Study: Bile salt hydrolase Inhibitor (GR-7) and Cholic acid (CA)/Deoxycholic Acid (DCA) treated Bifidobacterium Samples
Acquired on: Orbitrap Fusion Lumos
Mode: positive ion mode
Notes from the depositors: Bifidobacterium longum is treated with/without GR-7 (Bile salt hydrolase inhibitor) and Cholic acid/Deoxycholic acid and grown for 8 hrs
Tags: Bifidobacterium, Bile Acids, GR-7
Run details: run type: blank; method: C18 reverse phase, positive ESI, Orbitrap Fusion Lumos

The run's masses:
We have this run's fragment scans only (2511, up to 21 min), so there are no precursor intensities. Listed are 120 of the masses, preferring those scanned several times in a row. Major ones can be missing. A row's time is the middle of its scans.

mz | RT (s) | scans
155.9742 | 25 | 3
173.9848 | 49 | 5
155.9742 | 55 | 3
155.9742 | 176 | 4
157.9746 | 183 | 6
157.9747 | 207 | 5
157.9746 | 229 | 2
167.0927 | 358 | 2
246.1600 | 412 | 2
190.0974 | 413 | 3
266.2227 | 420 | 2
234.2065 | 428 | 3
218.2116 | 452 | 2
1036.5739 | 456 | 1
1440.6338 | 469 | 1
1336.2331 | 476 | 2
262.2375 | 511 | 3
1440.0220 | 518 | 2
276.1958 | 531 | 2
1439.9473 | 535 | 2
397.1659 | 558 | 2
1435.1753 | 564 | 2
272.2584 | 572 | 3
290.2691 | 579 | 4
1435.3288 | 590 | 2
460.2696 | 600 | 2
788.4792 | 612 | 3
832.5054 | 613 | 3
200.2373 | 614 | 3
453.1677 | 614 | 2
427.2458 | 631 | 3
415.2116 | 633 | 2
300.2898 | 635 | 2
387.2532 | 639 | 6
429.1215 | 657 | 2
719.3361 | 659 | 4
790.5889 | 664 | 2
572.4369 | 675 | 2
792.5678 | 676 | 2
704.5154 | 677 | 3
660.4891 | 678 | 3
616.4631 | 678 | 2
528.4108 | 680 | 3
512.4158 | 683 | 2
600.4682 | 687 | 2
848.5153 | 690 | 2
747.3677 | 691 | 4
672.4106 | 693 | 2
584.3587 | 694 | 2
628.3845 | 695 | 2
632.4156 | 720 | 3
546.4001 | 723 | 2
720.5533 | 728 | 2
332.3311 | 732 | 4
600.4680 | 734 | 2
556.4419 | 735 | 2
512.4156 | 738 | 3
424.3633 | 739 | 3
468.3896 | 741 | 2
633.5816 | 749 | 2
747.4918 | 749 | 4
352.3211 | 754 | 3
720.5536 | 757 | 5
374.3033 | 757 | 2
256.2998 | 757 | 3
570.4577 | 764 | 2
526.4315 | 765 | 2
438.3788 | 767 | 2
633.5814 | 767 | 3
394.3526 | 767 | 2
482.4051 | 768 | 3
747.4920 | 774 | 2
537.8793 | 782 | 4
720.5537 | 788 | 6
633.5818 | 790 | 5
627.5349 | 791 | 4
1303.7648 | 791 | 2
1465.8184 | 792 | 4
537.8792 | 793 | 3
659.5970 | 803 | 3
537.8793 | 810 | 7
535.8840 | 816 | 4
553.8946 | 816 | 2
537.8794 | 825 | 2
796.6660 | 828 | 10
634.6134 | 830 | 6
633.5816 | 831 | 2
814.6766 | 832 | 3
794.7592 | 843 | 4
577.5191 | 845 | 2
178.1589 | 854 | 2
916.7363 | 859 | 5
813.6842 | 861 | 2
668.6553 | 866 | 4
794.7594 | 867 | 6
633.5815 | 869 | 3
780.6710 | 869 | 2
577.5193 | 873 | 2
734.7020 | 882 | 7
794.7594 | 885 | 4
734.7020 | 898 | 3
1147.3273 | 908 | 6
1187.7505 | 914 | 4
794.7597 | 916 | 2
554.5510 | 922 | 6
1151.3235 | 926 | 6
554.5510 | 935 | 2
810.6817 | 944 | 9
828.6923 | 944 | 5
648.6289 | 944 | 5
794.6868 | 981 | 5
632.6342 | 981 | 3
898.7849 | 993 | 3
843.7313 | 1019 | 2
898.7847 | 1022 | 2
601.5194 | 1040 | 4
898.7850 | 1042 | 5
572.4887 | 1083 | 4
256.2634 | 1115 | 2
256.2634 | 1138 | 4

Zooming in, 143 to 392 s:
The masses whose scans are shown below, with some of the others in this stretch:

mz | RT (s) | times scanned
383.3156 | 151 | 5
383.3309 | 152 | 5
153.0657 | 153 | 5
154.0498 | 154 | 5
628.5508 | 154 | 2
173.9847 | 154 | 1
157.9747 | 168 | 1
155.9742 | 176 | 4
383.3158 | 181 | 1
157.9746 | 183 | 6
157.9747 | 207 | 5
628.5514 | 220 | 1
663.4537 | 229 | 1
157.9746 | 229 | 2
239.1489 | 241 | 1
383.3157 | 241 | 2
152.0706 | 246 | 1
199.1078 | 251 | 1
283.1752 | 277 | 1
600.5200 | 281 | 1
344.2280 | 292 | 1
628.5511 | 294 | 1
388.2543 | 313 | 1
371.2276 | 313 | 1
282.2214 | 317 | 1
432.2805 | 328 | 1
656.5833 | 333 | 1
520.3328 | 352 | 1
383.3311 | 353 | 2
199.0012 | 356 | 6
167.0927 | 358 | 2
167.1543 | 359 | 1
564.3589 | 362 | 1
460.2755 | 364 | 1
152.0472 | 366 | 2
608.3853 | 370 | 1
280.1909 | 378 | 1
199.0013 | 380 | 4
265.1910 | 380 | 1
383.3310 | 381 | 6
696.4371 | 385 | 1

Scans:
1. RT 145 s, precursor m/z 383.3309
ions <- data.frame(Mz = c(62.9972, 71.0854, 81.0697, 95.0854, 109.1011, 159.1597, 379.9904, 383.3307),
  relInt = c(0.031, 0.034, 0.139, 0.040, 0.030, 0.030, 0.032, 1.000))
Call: The ion is C27H43O+. (p = 0.91).
Annotated peaks:
  m/z 71.0854 C5H11+
  m/z 81.0697 C6H9+
  m/z 95.0854 C7H11+
  m/z 109.1011 C8H13+
  m/z 383.3307 precursor
Chance of each structure for C27H42O [M+H]+:
  26% 3,5-cholestadien-7-one, CC(C)CCCC(C)C1CCC2C3C(=O)C=C4C=CCCC4(C)C3CCC12C
  7% CC(C)CCCC(C)C1CCC2C3C(C=O)=C4C=CCCC4(C)C3CCC12C
  5% CC(C)CCCC(C)C1CCC2C3CC=C4C(=O)C=CCC4(C)C3CCC12C
  62% other

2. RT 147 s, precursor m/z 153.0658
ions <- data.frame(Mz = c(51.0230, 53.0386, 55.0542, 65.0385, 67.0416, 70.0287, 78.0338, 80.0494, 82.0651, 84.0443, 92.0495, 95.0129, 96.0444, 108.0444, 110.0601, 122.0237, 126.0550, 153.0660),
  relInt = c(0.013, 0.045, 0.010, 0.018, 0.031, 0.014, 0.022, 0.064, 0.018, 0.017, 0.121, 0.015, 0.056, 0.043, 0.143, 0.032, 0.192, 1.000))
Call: [M+H]+ of C7H8N2O2: N1-Methyl-2-pyridone-5-carboxamide, Cn1cc(C(N)=O)ccc1=O, or an isomer much like it. (p = 0.97).
Annotated peaks:
  m/z 51.0230 C4H3+ loss of C3H6N2O2
  m/z 53.0386 C4H5+ loss of C3H4N2O2
  m/z 55.0542 C4H7+ loss of C3H2N2O2
  m/z 65.0385 C5H5+ loss of C2H4N2O2
  m/z 70.0287 C3H4NO+ loss of C4H5NO
  m/z 78.0338 C5H4N+ loss of C2H5NO2
  m/z 80.0494 C5H6N+ loss of C2H3NO2
  m/z 82.0651 C5H8N+ loss of C2HNO2
  m/z 84.0443 C4H6NO+ loss of C3H3NO
  m/z 92.0495 C6H6N+ loss of CH3NO2
  m/z 95.0129 C5H3O2+ loss of C2H6N2
  m/z 96.0444 C5H6NO+ loss of C2H3NO
  m/z 108.0444 C6H6NO+ loss of CH3NO
  m/z 110.0601 C6H8NO+ loss of HNCO
  m/z 122.0237 C6H4NO2+ loss of CH5N
  m/z 126.0550 C6H8NO2+ loss of HCN
  m/z 153.0660 precursor
Chance of each structure for C7H8N2O2 [M+H]+:
  48% N1-Methyl-2-pyridone-5-carboxamide, Cn1cc(C(N)=O)ccc1=O
  52% other

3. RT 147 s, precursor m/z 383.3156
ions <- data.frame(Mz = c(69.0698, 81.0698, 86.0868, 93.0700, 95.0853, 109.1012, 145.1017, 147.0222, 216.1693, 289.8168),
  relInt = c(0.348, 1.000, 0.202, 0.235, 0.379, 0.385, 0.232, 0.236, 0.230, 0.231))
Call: The ion is C23H43O4+. May be an in-source fragment. (p = 0.93).
Annotated peaks:
  m/z 69.0698 C5H9+
  m/z 81.0698 C6H9+
  m/z 93.0700 C7H9+
  m/z 95.0853 C7H11+
  m/z 109.1012 C8H13+
  m/z 145.1017 C11H13+

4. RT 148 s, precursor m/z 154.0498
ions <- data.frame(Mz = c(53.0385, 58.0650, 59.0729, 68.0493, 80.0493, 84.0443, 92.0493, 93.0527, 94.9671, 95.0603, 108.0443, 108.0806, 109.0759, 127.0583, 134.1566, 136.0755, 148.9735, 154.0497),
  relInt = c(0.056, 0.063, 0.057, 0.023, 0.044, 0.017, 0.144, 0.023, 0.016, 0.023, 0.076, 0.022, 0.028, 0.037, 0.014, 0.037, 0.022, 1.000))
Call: C7H8NO3+; most likely C7H7NO3 as [M+H]+. No structure assigned. (p = 0.94).
Annotated peaks:
  m/z 53.0385 C4H5+ loss of C3H3NO3
  m/z 68.0493 C4H6N+ loss of C3H2O3
  m/z 80.0493 C5H6N+ loss of C2H2O3
  m/z 84.0443 C4H6NO+ loss of C3H2O2
  m/z 92.0493 C6H6N+ loss of CH2O3
  m/z 108.0443 C6H6NO+ loss of CH2O2
  m/z 154.0497 precursor

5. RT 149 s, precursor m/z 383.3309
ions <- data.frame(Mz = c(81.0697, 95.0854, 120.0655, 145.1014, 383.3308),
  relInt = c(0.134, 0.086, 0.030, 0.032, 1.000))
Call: The ion is C27H43O+. (p = 1.00). Likely class: Steroids and steroid derivatives.
Annotated peaks:
  m/z 81.0697 C6H9+
  m/z 95.0854 C7H11+
  m/z 145.1014 C11H13+
  m/z 383.3308 precursor
Chance of each structure for C27H42O [M+H]+:
  47% 3,5-cholestadien-7-one, CC(C)CCCC(C)C1CCC2C3C(=O)C=C4C=CCCC4(C)C3CCC12C
  17% CC(C)CCCC(C)C1CCC2C3C(C=O)=C4C=CCCC4(C)C3CCC12C
  36% other

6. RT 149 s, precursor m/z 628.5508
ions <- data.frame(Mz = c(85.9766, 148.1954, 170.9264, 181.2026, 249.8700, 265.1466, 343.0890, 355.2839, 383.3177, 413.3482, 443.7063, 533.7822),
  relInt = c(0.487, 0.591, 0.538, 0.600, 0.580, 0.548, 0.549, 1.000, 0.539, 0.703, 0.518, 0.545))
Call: Ion formula probably C37H74NO6+.

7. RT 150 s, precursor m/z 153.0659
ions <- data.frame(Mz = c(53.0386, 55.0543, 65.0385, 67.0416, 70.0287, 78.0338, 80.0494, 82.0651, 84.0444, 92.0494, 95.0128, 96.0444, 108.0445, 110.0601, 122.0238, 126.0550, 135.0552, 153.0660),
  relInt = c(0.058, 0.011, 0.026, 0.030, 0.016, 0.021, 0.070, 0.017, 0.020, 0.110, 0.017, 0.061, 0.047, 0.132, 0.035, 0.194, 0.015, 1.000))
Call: [M+H]+ of C7H8N2O2: N1-Methyl-2-pyridone-5-carboxamide, Cn1cc(C(N)=O)ccc1=O, or an isomer much like it. (p = 0.97). Likely class: Pyridines and derivatives.
Annotated peaks:
  m/z 53.0386 C4H5+ loss of C3H4N2O2
  m/z 55.0543 C4H7+ loss of C3H2N2O2
  m/z 65.0385 C5H5+ loss of C2H4N2O2
  m/z 70.0287 C3H4NO+ loss of C4H5NO
  m/z 78.0338 C5H4N+ loss of C2H5NO2
  m/z 80.0494 C5H6N+ loss of C2H3NO2
  m/z 82.0651 C5H8N+ loss of C2HNO2
  m/z 84.0444 C4H6NO+ loss of C3H3NO
  m/z 92.0494 C6H6N+ loss of CH3NO2
  m/z 95.0128 C5H3O2+ loss of C2H6N2
  m/z 96.0444 C5H6NO+ loss of C2H3NO
  m/z 108.0445 C6H6NO+ loss of CH3NO
  m/z 110.0601 C6H8NO+ loss of HNCO
  m/z 122.0238 C6H4NO2+ loss of CH5N
  m/z 126.0550 C6H8NO2+ loss of HCN
  m/z 135.0552 C7H7N2O+ loss of H2O
  m/z 153.0660 precursor
Chance of each structure for C7H8N2O2 [M+H]+:
  48% N1-Methyl-2-pyridone-5-carboxamide, Cn1cc(C(N)=O)ccc1=O
  52% other

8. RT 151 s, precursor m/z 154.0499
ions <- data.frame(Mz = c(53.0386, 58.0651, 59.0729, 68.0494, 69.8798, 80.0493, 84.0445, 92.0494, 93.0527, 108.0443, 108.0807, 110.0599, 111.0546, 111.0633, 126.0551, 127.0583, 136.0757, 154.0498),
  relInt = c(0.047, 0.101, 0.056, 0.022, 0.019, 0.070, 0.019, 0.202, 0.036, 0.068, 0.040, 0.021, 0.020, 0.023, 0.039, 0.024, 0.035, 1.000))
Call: C7H8NO3+; most likely C7H7NO3 as [M+H]+. No structure assigned. (p = 0.96).
Annotated peaks:
  m/z 53.0386 C4H5+ loss of C3H3NO3
  m/z 68.0494 C4H6N+ loss of C3H2O3
  m/z 80.0493 C5H6N+ loss of C2H2O3
  m/z 84.0445 C4H6NO+ loss of C3H2O2
  m/z 92.0494 C6H6N+ loss of CH2O3
  m/z 108.0443 C6H6NO+ loss of CH2O2
  m/z 110.0599 C6H8NO+ loss of CO2
  m/z 126.0551 C6H8NO2+ loss of CO
  m/z 154.0498 precursor

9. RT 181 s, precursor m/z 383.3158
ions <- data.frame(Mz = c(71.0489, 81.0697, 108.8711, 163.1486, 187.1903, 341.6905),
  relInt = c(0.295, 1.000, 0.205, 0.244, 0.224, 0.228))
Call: Ion formula probably C23H43O4+. (p = 0.51).
Annotated peaks:
  m/z 71.0489 C4H7O+
  m/z 81.0697 C6H9+
  m/z 163.1486 C12H19+

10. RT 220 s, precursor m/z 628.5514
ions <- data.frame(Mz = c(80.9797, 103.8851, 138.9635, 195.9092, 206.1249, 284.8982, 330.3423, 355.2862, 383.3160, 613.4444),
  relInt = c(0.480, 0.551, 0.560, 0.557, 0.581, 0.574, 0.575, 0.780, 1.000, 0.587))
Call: C37H74NO6+; most likely C37H70O6 as [M+NH4]+. No structure assigned. Much of the strong signal is not assigned to this ion.

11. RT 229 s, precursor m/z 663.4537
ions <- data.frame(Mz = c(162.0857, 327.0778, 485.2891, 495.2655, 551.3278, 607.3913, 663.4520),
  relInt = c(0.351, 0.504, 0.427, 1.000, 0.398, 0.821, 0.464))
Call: [M+H]+ of C42H63O4P; probably Tris(2,4-di-tert-butylphenyl)phosphate, CC(C)(C)c1ccc(OP(=O)(Oc2ccc(C(C)(C)C)cc2C(C)(C)C)Oc2ccc(C(C)(C)C)cc2C(C)(C)C)c(C(C)(C)C)c1 or a near isomer. (p = 0.88). Likely class: Organic phosphoric acids and derivatives.
Annotated peaks:
  m/z 327.0778 C18H16O4P+
  m/z 495.2655 C30H40O4P+ loss of C12H24
  m/z 551.3278 C34H48O4P+ loss of C8H16
  m/z 607.3913 C38H56O4P+ loss of C4H8
  m/z 663.4520 precursor
Chance of each structure for C42H63O4P [M+H]+:
  44% Tris(2,4-di-tert-butylphenyl)phosphate, CC(C)(C)c1ccc(OP(=O)(Oc2ccc(C(C)(C)C)cc2C(C)(C)C)Oc2ccc(C(C)(C)C)cc2C(C)(C)C)c(C(C)(C)C)c1
  56% other

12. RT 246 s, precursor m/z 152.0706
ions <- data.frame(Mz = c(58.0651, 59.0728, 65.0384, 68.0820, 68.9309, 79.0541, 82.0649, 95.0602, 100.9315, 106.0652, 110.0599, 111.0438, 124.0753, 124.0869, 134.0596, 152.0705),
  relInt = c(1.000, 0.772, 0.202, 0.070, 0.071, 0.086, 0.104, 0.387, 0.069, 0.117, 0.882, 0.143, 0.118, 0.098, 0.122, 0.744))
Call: The ion is C8H10NO2+.

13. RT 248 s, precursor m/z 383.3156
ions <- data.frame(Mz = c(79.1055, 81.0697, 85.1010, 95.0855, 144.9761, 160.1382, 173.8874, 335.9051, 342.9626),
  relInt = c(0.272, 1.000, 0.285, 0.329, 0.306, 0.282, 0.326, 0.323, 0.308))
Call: Ion formula probably C23H43O4+.

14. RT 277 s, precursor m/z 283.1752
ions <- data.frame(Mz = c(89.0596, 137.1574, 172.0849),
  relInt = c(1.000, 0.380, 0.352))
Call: [M+H]+ of C12H26O7; a weak lead is Hexaethylene glycol, OCCOCCOCCOCCOCCOCCO or something close to it. (p = 0.53).
Annotated peaks:
  m/z 89.0596 C4H9O2+ loss of C8H18O5
Chance of each structure for C12H26O7 [M+H]+:
  48% Hexaethylene glycol, OCCOCCOCCOCCOCCOCCO
  52% other

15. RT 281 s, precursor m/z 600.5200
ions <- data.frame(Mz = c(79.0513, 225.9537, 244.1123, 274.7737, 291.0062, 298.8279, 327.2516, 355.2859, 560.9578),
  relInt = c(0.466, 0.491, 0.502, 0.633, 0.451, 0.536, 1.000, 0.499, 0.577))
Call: Ion formula probably C35H70NO6+. Much of the strong signal is not assigned to this ion.

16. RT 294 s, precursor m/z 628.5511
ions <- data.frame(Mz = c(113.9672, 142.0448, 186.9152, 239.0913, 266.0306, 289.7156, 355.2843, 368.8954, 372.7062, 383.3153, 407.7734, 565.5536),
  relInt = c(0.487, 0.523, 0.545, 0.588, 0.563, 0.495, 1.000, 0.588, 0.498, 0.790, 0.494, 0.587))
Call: Ion formula probably C37H74NO6+.

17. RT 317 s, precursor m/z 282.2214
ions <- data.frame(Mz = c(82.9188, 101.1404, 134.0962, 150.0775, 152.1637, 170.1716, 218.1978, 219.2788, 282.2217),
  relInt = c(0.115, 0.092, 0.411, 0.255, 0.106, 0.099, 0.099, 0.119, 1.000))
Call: Small ions: 134.0962 C9H12N+.

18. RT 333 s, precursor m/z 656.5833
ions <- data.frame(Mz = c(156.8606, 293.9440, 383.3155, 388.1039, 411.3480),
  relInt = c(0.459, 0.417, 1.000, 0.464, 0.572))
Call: C39H78NO6+; most likely C39H74O6 as [M+NH4]+. No structure assigned.

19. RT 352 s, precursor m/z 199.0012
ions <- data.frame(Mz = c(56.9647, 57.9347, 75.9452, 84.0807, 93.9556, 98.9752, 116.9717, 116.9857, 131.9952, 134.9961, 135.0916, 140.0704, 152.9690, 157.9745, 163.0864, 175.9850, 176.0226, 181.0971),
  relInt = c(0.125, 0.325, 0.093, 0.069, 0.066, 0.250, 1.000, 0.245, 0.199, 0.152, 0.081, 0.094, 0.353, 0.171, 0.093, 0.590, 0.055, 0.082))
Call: Likely inorganic or metal-containing ion. (p = 0.80)

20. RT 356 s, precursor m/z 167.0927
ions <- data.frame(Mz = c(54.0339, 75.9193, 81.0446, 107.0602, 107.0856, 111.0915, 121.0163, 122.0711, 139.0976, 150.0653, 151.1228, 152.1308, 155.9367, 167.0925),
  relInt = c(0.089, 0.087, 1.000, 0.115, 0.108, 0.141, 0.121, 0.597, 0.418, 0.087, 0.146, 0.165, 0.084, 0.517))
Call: [M+H]+ of C7H10N4O; best candidate, uncertain: 4-amino-5-formamidomethyl-2-methylpyrimidine, Cc1ncc(CNC=O)c(N)n1. (p = 0.62).
Annotated peaks:
  m/z 54.0339 C3H4N+ loss of C4H7N3O
  m/z 81.0446 C4H5N2+ loss of C3H6N2O
  m/z 107.0602 C6H7N2+ loss of CH4N2O
  m/z 111.0915 C6H11N2+ loss of CN2O
  m/z 122.0711 C6H8N3+ loss of CH3NO
  m/z 139.0976 C6H11N4+ loss of CO
  m/z 150.0653 C7H8N3O+ loss of NH3
  m/z 167.0925 precursor
Chance of each structure for C7H10N4O [M+H]+:
  62% 4-amino-5-formamidomethyl-2-methylpyrimidine, Cc1ncc(CNC=O)c(N)n1
  38% other

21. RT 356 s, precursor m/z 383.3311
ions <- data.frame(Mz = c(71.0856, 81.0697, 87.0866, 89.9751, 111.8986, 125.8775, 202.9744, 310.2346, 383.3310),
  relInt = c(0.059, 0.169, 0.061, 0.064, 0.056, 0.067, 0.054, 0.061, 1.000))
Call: Ion formula probably C27H43O+. A better scan would help confirm this.

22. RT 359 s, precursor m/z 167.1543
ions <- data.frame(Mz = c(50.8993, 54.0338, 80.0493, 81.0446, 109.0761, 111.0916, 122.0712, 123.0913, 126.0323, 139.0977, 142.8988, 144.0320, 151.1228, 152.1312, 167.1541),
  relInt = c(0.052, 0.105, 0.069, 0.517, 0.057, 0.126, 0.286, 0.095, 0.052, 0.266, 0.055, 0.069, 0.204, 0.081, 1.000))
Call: Ion formula probably C10H19N2+. (p = 0.81).
Annotated peaks:
  m/z 54.0338 C3H4N+ loss of C7H15N
  m/z 80.0493 C5H6N+ loss of C5H13N
  m/z 81.0446 C4H5N2+ loss of C6H14
  m/z 109.0761 C6H9N2+ loss of C4H10
  m/z 111.0916 C6H11N2+ loss of C4H8
  m/z 123.0913 C7H11N2+ loss of C3H8
  m/z 151.1228 C9H15N2+ loss of CH4
  m/z 167.1541 precursor

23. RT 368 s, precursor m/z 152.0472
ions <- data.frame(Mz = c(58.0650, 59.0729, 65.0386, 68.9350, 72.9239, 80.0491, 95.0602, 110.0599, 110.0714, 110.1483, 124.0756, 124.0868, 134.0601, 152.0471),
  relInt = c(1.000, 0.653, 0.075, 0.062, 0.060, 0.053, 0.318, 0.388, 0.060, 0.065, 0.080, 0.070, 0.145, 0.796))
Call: Small ions: 58.0650 C3H8N+.

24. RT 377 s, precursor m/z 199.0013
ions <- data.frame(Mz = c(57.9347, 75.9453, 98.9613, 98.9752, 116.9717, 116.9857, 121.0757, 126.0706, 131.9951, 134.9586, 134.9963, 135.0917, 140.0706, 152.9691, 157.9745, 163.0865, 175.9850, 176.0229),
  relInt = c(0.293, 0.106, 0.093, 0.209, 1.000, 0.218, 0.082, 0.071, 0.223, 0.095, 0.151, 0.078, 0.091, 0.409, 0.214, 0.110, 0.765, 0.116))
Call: Likely inorganic or metal-containing ion. (p = 0.80)

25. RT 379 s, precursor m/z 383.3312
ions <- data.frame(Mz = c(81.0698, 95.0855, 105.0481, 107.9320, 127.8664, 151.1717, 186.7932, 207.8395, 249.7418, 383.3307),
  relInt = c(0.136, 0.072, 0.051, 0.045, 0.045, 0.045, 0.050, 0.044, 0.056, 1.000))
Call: Ion formula probably C27H43O+. A better scan would help confirm this.

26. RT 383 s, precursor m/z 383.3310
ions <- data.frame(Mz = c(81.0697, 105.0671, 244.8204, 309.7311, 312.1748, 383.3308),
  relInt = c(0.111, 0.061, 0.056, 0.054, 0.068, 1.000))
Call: Ion formula probably C27H43O+.

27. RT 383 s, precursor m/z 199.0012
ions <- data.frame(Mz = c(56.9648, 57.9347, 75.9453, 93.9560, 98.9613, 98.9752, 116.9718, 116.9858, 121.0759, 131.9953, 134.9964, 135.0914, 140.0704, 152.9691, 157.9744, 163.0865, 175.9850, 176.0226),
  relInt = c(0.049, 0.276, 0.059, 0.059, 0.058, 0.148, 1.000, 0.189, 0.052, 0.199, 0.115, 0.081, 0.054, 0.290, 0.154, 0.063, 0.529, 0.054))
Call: Likely inorganic or metal-containing ion. (p = 0.80)

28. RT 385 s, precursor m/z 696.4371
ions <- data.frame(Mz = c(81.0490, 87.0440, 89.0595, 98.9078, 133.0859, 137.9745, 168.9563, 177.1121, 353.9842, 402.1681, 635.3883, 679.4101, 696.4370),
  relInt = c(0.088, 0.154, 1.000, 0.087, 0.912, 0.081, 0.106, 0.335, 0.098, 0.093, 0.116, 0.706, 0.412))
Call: [M+NH4]+ of C30H62O16, probably HO-PEG15-OH, OCCOCCOCCOCCOCCOCCOCCOCCOCCOCCOCCOCCOCCOCCOCCO. (p = 0.84).
Annotated peaks:
  m/z 87.0440 C4H7O2+
  m/z 89.0595 C4H9O2+ (*CCOCCO)
  m/z 133.0859 C6H13O3+ (*CCOCCOCCO)
  m/z 177.1121 C8H17O4+ (*CCOCCOCCOCCO)
  m/z 679.4101 C30H63O16+ loss of NH3
  m/z 696.4370 precursor
Chance of each structure for C30H62O16 [M+NH4]+:
  84% HO-PEG15-OH, OCCOCCOCCOCCOCCOCCOCCOCCOCCOCCOCCOCCOCCOCCOCCO
  16% other

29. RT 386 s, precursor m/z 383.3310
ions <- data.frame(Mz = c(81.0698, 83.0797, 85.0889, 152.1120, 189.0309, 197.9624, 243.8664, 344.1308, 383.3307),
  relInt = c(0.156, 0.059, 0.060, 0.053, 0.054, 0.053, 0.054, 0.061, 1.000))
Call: Ion formula probably C27H43O+. A better scan would help confirm this.

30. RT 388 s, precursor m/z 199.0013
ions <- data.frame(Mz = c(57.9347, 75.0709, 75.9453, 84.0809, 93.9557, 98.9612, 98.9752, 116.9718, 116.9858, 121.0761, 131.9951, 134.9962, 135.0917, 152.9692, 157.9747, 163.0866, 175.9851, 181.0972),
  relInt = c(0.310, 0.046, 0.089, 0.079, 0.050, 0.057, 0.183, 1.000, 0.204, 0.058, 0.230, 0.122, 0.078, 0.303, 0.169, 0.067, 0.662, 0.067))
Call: Likely inorganic or metal-containing ion. (p = 0.80)

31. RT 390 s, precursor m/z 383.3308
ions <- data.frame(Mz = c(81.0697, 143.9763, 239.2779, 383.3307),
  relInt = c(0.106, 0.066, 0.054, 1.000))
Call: C27H43O+; most likely C27H42O as [M+H]+. No structure assigned.

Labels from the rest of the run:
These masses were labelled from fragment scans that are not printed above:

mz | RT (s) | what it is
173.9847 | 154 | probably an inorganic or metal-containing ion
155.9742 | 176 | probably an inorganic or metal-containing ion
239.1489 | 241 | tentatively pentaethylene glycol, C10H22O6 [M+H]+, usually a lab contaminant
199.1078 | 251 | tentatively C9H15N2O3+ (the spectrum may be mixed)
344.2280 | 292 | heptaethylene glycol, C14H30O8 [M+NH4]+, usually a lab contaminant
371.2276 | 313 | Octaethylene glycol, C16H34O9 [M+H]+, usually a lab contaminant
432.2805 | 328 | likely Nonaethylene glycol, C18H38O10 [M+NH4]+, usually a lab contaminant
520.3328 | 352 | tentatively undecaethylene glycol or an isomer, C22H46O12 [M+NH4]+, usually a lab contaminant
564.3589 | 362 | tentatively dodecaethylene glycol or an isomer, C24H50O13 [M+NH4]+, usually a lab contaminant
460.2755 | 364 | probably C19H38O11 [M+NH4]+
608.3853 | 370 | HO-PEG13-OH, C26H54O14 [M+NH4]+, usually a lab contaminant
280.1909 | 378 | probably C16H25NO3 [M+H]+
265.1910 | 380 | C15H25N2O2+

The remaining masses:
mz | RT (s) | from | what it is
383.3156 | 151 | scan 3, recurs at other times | C23H43O4+ (perhaps background, or a peak's tail)
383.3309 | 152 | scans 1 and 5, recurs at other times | C27H43O+ (perhaps background, or a peak's tail)
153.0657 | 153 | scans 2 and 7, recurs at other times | N1-Methyl-2-pyridone-5-carboxamide or an isomer, C7H8N2O2 [M+H]+ (perhaps background, or a peak's tail)
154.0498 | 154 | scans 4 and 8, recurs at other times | probably C7H7NO3 [M+H]+ (perhaps background, or a peak's tail)
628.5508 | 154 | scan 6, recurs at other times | tentatively C37H74NO6+ (perhaps background, or a peak's tail)
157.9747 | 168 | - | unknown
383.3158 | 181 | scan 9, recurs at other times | tentatively C23H43O4+ (perhaps background, or a peak's tail)
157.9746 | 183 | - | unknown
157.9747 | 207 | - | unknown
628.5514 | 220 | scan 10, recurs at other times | probably C37H70O6 [M+NH4]+ (the spectrum may be mixed) (perhaps background, or a peak's tail)
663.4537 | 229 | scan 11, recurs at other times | likely Tris(2,4-di-tert-butylphenyl)phosphate or an isomer, C42H63O4P [M+H]+, usually a lab contaminant (perhaps background, or a peak's tail)
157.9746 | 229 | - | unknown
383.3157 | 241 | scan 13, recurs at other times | tentatively C23H43O4+ (perhaps background, or a peak's tail)
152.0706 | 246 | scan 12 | probably C8H10NO2+
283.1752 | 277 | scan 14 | tentatively Hexaethylene glycol or an isomer, C12H26O7 [M+H]+, usually a lab contaminant
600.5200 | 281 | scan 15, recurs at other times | tentatively C35H70NO6+ (the spectrum may be mixed) (perhaps background, or a peak's tail)
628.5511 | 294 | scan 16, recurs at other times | tentatively C37H74NO6+ (perhaps background, or a peak's tail)
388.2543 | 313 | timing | probably [M+NH4]+ of the molecule that gives 371.2276 (Octaethylene glycol), usually a lab contaminant
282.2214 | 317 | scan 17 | unknown
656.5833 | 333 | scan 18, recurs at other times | probably C39H74O6 [M+NH4]+ (perhaps background, or a peak's tail)
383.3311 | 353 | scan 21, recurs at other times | tentatively C27H43O+ (perhaps background, or a peak's tail)
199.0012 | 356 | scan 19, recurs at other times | probably an inorganic or metal-containing ion (perhaps background, or a peak's tail)
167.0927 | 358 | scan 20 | tentatively 4-amino-5-formamidomethyl-2-methylpyrimidine, C7H10N4O [M+H]+
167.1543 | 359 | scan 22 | tentatively C10H19N2+
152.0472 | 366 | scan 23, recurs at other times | unknown (perhaps background, or a peak's tail)
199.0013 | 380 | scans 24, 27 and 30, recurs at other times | probably an inorganic or metal-containing ion (perhaps background, or a peak's tail)
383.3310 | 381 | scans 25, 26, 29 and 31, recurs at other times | probably C27H42O [M+H]+ (perhaps background, or a peak's tail)
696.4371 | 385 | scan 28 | likely HO-PEG15-OH, C30H62O16 [M+NH4]+, usually a lab contaminant

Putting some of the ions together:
- At 313 s, 2 masses probably come from one molecule, Octaethylene glycol (C16H34O9), usually a lab contaminant: 371.2276 [M+H]+ and 388.2543 [M+NH4]+.